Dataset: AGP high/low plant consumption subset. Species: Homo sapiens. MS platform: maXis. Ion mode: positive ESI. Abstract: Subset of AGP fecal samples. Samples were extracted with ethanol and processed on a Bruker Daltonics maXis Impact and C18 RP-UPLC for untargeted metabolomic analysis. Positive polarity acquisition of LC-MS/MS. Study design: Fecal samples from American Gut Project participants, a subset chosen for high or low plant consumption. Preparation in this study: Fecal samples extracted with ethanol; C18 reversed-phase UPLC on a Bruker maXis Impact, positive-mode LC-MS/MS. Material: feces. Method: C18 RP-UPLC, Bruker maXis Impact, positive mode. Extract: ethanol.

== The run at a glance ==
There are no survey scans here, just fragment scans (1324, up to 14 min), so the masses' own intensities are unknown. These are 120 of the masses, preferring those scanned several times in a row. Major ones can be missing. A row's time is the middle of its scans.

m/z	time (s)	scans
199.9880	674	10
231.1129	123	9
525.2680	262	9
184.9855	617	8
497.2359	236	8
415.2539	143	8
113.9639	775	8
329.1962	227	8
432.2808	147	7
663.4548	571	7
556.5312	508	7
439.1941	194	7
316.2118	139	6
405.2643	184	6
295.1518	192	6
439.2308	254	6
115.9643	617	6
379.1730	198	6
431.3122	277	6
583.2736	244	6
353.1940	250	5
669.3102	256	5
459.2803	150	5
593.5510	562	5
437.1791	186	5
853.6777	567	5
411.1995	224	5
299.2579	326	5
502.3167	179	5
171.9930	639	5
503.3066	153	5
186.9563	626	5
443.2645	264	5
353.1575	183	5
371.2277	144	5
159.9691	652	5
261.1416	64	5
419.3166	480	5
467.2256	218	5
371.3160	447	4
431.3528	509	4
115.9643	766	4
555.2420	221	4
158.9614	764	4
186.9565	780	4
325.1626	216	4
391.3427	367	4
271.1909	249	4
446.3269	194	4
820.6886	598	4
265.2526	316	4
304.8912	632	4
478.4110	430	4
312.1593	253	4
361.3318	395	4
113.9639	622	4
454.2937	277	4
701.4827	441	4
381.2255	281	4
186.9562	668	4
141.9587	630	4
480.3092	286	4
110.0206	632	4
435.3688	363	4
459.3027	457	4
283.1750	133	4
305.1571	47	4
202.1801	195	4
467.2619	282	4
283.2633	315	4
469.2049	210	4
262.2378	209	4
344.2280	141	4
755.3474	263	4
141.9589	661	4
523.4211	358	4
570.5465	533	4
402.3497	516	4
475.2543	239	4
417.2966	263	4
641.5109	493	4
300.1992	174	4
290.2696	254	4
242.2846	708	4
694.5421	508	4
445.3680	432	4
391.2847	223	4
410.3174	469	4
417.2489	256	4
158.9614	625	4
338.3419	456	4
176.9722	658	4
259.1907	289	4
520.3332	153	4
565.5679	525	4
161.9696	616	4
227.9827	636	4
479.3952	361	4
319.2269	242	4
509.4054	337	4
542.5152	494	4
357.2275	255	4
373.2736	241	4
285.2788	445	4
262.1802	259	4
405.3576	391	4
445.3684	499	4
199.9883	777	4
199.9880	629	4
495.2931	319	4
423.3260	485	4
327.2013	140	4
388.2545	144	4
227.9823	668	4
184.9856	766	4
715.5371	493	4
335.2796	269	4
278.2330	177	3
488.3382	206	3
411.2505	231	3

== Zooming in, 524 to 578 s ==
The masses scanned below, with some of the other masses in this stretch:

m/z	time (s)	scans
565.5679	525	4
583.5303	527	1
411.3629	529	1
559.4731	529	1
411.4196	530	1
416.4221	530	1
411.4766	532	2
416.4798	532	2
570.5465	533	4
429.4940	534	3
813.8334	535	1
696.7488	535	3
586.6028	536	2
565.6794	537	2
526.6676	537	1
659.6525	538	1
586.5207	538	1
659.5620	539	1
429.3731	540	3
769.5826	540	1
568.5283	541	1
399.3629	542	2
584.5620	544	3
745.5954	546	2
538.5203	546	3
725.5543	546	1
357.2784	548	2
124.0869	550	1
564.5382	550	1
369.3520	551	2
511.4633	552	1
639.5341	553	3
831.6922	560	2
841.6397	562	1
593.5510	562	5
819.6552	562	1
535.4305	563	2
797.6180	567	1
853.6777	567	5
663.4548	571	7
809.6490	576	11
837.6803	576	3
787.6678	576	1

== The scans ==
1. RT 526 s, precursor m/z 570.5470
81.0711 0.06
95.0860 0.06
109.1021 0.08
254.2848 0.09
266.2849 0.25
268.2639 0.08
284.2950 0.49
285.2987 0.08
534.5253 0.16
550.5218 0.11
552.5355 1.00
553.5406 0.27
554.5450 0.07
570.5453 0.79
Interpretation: Tentatively the lipid Cer 35:0;O3 (C35H71NO4, [M+H]+).
Peak assignments: m/z 95.0860 C7H11+ | m/z 109.1021 C8H13+ | m/z 254.2848 C17H36N+ | m/z 266.2849 C18H36N+ | m/z 268.2639 C17H34NO+ | m/z 284.2950 C18H38NO+ | m/z 534.5253 C35H68NO2+ (loss of 2 H2O) | m/z 552.5355 C35H70NO3+ (loss of H2O)

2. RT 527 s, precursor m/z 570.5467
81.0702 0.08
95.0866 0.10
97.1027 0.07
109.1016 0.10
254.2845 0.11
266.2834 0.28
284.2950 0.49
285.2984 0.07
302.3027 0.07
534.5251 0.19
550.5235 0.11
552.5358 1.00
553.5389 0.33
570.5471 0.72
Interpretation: Tentatively the lipid Cer 35:0;O3 (C35H71NO4, [M+H]+).
Peak assignments: m/z 81.0702 C6H9+ | m/z 95.0866 C7H11+ | m/z 109.1016 C8H13+ | m/z 254.2845 C17H36N+ | m/z 284.2950 C18H38NO+ | m/z 534.5251 C35H68NO2+ (loss of 2 H2O) | m/z 552.5358 C35H70NO3+ (loss of H2O) | m/z 570.5471 C35H72NO4+ (precursor)

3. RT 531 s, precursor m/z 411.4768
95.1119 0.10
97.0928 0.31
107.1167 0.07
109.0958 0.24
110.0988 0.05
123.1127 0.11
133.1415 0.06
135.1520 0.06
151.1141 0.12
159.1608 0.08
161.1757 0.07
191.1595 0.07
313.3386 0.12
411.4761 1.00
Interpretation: By mass alone: 159.1608 C7H19N4+. No confident formula. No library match.

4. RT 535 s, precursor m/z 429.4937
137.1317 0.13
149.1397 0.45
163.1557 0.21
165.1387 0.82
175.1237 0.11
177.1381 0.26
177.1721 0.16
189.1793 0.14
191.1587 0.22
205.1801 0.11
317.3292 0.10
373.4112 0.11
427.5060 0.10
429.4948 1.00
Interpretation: By mass alone: 165.1387 C10H17N2+, 163.1557 C6H19N4O+, 149.1397 C5H17N4O+. No confident formula. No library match.

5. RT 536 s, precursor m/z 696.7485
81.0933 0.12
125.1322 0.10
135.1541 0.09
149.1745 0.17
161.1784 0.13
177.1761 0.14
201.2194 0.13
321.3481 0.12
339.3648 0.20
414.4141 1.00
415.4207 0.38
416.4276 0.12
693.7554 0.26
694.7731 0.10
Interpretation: By mass alone: 125.1322 C9H17+. No confident formula. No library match.

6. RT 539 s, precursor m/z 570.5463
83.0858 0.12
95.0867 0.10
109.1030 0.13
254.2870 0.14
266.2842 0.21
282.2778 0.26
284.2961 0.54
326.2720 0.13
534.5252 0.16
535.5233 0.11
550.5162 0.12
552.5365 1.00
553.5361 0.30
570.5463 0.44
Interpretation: Likely the lipid Cer 35:0;O3 (C35H71NO4, [M+H]+). This scan alone may not settle the call.
Peak assignments: m/z 83.0858 C6H11+ | m/z 95.0867 C7H11+ | m/z 266.2842 C18H36N+ | m/z 284.2961 C18H38NO+ | m/z 534.5252 C35H68NO2+ (loss of 2 H2O) | m/z 552.5365 C35H70NO3+ (loss of H2O) | m/z 570.5463 C35H72NO4+ (precursor)

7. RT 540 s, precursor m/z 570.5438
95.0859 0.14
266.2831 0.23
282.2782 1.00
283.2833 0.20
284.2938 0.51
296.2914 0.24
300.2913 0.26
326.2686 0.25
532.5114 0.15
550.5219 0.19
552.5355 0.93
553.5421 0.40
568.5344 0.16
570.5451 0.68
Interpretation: Ion formula probably C35H72NO4+. This scan alone may not settle the call.

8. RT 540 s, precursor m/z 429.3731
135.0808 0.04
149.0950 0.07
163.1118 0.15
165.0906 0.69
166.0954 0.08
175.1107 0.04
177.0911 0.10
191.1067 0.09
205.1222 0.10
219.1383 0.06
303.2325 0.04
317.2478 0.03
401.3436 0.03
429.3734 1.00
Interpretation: Likely formula C29H48O2 ([M+H]+, ion C29H49O2+). Likely class: Prenol lipids.
Peak assignments: m/z 135.0808 C9H11O+ | m/z 163.1118 C11H15O+ | m/z 165.0906 C10H13O2+ | m/z 177.0911 C11H13O2+ | m/z 191.1067 C12H15O2+ | m/z 205.1222 C13H17O2+ | m/z 219.1383 C14H19O2+ | m/z 303.2325 C20H31O2+ | m/z 317.2478 C21H33O2+ | m/z 429.3734 C29H49O2+ (precursor)

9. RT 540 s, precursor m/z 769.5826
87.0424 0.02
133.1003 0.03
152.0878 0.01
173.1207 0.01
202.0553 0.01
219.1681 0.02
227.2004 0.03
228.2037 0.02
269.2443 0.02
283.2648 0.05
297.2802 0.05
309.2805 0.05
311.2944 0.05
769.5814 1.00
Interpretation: No confident formula. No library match.

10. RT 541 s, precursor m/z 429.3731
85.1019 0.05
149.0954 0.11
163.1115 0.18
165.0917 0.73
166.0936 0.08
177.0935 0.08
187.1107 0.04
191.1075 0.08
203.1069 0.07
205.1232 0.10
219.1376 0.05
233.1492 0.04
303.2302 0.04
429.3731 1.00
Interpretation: Likely formula C29H48O2 ([M+H]+, ion C29H49O2+). Likely class: Prenol lipids.
Peak assignments: m/z 85.1019 C6H13+ | m/z 149.0954 C10H13O+ | m/z 163.1115 C11H15O+ | m/z 165.0917 C10H13O2+ | m/z 191.1075 C12H15O2+ | m/z 203.1069 C13H15O2+ | m/z 205.1232 C13H17O2+ | m/z 219.1376 C14H19O2+ | m/z 429.3731 C29H49O2+ (precursor)

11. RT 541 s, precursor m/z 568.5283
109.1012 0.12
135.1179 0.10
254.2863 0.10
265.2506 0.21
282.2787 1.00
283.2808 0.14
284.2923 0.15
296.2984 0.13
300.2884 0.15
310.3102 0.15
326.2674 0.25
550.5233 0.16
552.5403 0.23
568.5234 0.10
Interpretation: By mass alone: 109.1012 C8H13+. Formula candidates: C35H70NO4+ 0.10. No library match.

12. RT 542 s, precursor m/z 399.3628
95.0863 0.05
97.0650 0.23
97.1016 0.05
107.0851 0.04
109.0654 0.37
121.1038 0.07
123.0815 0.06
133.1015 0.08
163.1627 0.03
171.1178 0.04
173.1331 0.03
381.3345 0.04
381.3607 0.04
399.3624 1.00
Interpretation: Likely formula C28H46O ([M+H]+, ion C28H47O+). Likely class: Steroids and steroid derivatives.
Peak assignments: m/z 95.0863 C7H11+ | m/z 97.0650 C6H9O+ | m/z 97.1016 C7H13+ | m/z 107.0851 C8H11+ | m/z 109.0654 C7H9O+ | m/z 123.0815 C8H11O+ | m/z 133.1015 C10H13+ | m/z 171.1178 C13H15+ | m/z 173.1331 C13H17+ | m/z 399.3624 C28H47O+ (precursor)
Possible structures for C28H46O [M+H]+ (probability): CCC(C)CCCC(C)C1CCC2C3CCC4=CC(=O)CCC4(C)C3CCC12C (0.31) | campest-4-en-3-one, CC(C)C(C)CCC(C)C1CCC2C3CCC4=CC(=O)CCC4(C)C3CCC12C (0.16) | CC(C)CCCC(C)C1CCC2C3C(C)CC4=CC(=O)CCC4(C)C3CCC12C (0.05) | CCC(CCCC(C)C)C1CCC2C3CCC4=CC(=O)CCC4(C)C3CCC12C (0.04) | something else (0.44)

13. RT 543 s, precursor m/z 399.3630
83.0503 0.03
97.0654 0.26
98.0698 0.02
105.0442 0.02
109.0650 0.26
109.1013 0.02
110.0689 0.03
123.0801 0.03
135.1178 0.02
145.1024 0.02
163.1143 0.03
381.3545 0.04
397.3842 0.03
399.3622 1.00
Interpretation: Likely formula C28H46O ([M+H]+, ion C28H47O+). Likely class: Steroids and steroid derivatives. This scan alone may not settle the call.
Peak assignments: m/z 83.0503 C5H7O+ | m/z 97.0654 C6H9O+ | m/z 109.0650 C7H9O+ | m/z 109.1013 C8H13+ | m/z 123.0801 C8H11O+ | m/z 135.1178 C10H15+ | m/z 145.1024 C11H13+
Possible structures for C28H46O [M+H]+ (probability): campest-4-en-3-one, CC(C)C(C)CCC(C)C1CCC2C3CCC4=CC(=O)CCC4(C)C3CCC12C (0.39) | CCC(C)CCCC(C)C1CCC2C3CCC4=CC(=O)CCC4(C)C3CCC12C (0.08) | CCC(CCCC1CCC2C3CCC4=CC(=O)CCC4(C)C3CCC12C)C(C)C (0.04) | CC(C)CCCC(C)C1CCC2C3C(C)CC4=CC(=O)CCC4(C)C3CCC12C (0.03) | CC(C)CCCC(C)C1CCC2C3CC(C)C4=CC(=O)CCC4(C)C3CCC12C (0.03) | something else (0.43)

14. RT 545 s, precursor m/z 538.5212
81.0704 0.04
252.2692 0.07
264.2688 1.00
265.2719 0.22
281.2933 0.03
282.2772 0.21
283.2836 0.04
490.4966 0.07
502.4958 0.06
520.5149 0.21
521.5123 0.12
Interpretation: Formula candidates: C34H68NO3+ 0.20. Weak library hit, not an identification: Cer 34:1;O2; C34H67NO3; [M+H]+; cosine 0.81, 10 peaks.

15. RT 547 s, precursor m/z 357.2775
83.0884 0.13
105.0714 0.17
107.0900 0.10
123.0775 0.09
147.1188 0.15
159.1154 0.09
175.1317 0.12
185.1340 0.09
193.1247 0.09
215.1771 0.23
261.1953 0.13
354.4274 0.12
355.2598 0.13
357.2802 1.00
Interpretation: No confident formula. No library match.

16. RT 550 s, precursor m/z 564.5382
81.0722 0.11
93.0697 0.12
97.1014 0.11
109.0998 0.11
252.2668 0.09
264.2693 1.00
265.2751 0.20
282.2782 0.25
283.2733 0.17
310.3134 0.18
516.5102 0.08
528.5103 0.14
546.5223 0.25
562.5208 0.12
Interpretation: By mass alone: 97.1014 C7H13+, 93.0697 C7H9+. No confident formula. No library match.

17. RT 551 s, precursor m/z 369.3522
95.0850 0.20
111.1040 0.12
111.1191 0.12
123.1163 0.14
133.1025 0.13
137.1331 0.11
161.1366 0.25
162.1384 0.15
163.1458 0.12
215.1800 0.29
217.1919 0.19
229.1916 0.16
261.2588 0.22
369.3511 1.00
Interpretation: Ion formula C27H45+; adduct and structure open.

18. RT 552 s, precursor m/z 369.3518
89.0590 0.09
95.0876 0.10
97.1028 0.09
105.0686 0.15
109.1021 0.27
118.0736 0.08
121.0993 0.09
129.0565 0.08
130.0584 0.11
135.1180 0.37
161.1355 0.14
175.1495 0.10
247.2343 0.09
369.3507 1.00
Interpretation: Ion formula C27H45+; adduct and structure open. This scan alone may not settle the call.

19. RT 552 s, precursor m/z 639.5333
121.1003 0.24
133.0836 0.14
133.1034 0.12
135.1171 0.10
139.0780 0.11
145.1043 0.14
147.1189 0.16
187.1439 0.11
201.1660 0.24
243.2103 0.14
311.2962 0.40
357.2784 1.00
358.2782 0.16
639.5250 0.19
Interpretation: Ion formula probably C42H71O4+. This scan alone may not settle the call.

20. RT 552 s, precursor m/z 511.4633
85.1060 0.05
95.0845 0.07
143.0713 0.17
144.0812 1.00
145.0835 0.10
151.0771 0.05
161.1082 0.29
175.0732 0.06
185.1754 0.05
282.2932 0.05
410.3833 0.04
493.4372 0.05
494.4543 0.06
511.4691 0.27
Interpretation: [M+H]+ of C34H58N2O; a weak lead is tryptamine-C24:0, CCCCCCCCCCCCCCCCCCCCCCCC(=O)NCCc1c[nH]c2ccccc12 or something close to it. Likely class: Indoles and derivatives.
Peak assignments: m/z 144.0812 C10H10N+ | m/z 161.1082 C10H13N2+ | m/z 511.4691 C34H59N2O+ (precursor)

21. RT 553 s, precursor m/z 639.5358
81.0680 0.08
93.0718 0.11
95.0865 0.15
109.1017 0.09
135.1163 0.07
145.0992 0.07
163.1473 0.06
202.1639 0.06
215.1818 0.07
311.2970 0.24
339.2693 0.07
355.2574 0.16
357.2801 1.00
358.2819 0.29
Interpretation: Ion formula probably C42H71O4+.
Peak assignments: m/z 95.0865 C7H11+ | m/z 109.1017 C8H13+ | m/z 135.1163 C10H15+ | m/z 339.2693 C24H35O+ | m/z 357.2801 C24H37O2+

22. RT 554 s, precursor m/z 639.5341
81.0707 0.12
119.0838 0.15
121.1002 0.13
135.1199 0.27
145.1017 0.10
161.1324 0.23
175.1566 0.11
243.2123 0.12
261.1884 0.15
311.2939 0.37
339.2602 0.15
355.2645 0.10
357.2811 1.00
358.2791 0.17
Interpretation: Ion formula probably C42H71O4+.

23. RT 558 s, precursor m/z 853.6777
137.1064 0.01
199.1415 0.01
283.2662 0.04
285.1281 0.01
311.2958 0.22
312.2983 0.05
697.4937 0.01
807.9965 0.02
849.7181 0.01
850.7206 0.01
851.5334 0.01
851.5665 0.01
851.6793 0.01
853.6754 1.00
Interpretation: Ion formula probably C46H94NO12+. The selected precursor is its M+1 isotope peak.

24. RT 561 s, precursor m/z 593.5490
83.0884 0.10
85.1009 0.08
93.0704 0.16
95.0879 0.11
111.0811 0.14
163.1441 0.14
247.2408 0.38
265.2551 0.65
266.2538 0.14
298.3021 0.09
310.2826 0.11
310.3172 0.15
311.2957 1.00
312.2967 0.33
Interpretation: Ion formula probably C38H73O4+. This scan alone may not settle the call.

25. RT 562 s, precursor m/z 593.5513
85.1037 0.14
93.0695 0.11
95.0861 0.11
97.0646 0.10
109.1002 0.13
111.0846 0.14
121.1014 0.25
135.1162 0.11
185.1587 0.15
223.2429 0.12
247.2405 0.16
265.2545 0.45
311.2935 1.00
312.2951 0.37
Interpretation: Ion formula C38H73O4+; adduct and structure open. This scan alone may not settle the call.

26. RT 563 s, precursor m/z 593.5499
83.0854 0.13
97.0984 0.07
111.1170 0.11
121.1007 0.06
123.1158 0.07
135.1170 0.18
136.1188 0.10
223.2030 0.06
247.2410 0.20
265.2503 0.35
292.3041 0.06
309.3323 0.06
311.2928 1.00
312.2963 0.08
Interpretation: Ion formula C38H73O4+; adduct and structure open. This scan alone may not settle the call.

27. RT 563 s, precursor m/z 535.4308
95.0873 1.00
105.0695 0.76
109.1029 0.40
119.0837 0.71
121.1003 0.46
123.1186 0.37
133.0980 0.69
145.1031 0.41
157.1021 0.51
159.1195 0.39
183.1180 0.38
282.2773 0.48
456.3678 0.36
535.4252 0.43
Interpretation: By mass alone: 105.0695 C8H9+. No confident formula. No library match.

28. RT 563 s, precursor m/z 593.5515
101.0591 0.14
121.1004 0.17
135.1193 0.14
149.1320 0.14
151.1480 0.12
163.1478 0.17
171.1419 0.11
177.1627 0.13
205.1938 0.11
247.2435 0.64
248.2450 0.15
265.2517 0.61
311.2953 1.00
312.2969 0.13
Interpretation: Ion formula probably C38H73O4+. This scan alone may not settle the call.
Peak assignments: m/z 101.0591 C5H9O2+ | m/z 121.1004 C9H13+ | m/z 149.1320 C11H17+ | m/z 151.1480 C11H19+ | m/z 163.1478 C12H19+ | m/z 247.2435 C18H31+ | m/z 311.2953 C20H39O2+

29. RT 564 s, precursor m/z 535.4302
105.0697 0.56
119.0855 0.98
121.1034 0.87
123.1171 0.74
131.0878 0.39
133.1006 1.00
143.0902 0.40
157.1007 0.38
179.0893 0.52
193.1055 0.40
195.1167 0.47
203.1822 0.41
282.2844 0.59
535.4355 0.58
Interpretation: By mass alone: 123.1171 C9H15+, 119.0855 C9H11+, 105.0697 C8H9+. No confident formula. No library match.

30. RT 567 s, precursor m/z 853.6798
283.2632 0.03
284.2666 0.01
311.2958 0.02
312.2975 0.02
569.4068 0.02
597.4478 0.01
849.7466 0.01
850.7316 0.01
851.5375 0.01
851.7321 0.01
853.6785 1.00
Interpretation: Ion formula probably C46H94NO12+. The selected precursor is its M+1 isotope peak.

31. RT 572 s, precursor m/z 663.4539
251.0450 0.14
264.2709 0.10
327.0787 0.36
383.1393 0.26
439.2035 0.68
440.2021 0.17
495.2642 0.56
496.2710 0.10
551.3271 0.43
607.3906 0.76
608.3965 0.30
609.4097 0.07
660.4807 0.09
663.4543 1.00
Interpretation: [M+H]+ of C42H63O4P, probably Tris(2,4-di-tert-butylphenyl)phosphate, CC(C)(C)c1ccc(OP(=O)(Oc2ccc(C(C)(C)C)cc2C(C)(C)C)Oc2ccc(C(C)(C)C)cc2C(C)(C)C)c(C(C)(C)C)c1.

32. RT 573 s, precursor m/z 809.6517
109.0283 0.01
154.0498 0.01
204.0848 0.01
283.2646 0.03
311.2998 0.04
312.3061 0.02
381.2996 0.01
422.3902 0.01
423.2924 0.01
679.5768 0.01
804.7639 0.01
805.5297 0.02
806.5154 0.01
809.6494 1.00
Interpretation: By mass alone: 154.0498 C7H8NO3+, 109.0283 C6H5O2+. No confident formula. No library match.

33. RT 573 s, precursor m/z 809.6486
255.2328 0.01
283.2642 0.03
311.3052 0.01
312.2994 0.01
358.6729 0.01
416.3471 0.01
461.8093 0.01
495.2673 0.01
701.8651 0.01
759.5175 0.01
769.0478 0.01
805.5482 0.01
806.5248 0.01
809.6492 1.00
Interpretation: Ion formula probably C46H90NaO9+. Another ion of the same compound would help confirm this.

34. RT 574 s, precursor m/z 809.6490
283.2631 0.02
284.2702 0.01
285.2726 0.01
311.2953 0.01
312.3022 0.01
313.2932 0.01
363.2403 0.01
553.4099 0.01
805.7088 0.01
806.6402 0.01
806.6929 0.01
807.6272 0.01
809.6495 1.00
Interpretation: Ion formula probably C46H90NaO9+. Another ion of the same compound would help confirm this.

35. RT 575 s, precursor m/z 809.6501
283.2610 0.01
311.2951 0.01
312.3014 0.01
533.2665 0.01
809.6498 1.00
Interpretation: Ion formula probably C46H90NaO9+. Another ion of the same compound would help confirm this.

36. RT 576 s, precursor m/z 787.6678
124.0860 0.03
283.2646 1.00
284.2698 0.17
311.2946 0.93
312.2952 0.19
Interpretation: [M+H]+ of C46H90O9; a weak lead is CCCCCCCCCCCCCCCCCC(=O)OCCOCCOCCOCCOCCOCCOC(=O)CCCCCCCCCCCCCCC or something close to it.
Peak assignments: m/z 283.2646 C18H35O2+ | m/z 311.2946 C20H39O2+
Possible structures for C46H90O9 [M+H]+ (probability): CCCCCCCCCCCCCCCCCC(=O)OCCOCCOCCOCCOCCOCCOC(=O)CCCCCCCCCCCCCCC (0.38) | something else (0.62)

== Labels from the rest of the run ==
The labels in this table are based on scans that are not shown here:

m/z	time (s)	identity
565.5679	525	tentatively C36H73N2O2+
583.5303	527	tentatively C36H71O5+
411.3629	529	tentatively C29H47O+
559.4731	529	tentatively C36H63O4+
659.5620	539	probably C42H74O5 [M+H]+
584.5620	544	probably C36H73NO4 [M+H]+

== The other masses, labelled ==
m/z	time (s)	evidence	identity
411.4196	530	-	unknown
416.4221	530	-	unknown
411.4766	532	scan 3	unknown
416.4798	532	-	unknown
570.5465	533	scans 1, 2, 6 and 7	likely Cer 35:0;O3, C35H71NO4 [M+H]+
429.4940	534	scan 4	unknown
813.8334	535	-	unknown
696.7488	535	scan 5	unknown
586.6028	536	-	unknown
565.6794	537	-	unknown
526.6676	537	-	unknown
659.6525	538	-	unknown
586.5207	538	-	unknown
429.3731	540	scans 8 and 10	probably C29H48O2 [M+H]+
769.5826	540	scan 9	unknown
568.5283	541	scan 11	unknown
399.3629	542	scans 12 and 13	probably C28H46O [M+H]+
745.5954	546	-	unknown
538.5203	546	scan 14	unknown
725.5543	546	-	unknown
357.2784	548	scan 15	unknown
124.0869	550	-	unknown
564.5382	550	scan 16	unknown
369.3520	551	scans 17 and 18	probably C27H45+
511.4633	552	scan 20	tentatively tryptamine-C24:0 or an isomer, C34H58N2O [M+H]+
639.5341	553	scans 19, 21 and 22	tentatively C42H71O4+
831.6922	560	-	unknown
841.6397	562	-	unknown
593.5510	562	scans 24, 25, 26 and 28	tentatively C38H73O4+
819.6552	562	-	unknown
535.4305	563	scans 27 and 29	unknown
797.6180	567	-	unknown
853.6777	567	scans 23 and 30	perhaps an isotope peak of C46H94NO12+
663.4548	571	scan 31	likely Tris(2,4-di-tert-butylphenyl)phosphate, C42H63O4P [M+H]+, usually a lab contaminant
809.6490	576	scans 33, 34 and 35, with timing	probably [M+Na]+ of the molecule that gives 787.6678 (C46H90O9), usually a lab contaminant
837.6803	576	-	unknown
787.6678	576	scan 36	tentatively CCCCCCCCCCCCCCCCCC(=O)OCCOCCOCCOCCOCCOCCOC(=O)CCCCCCCCCCCCCCC or an isomer, C46H90O9 [M+H]+, usually a lab contaminant

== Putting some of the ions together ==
- At 576 s, 2 masses probably come from one molecule, tentatively CCCCCCCCCCCCCCCCCC(=O)OCCOCCOCCOCCOCCOCCOC(=O)CCCCCCCCCCCCCCC or an isomer (C46H90O9), usually a lab contaminant: 787.6678 [M+H]+ and 809.6490 [M+Na]+.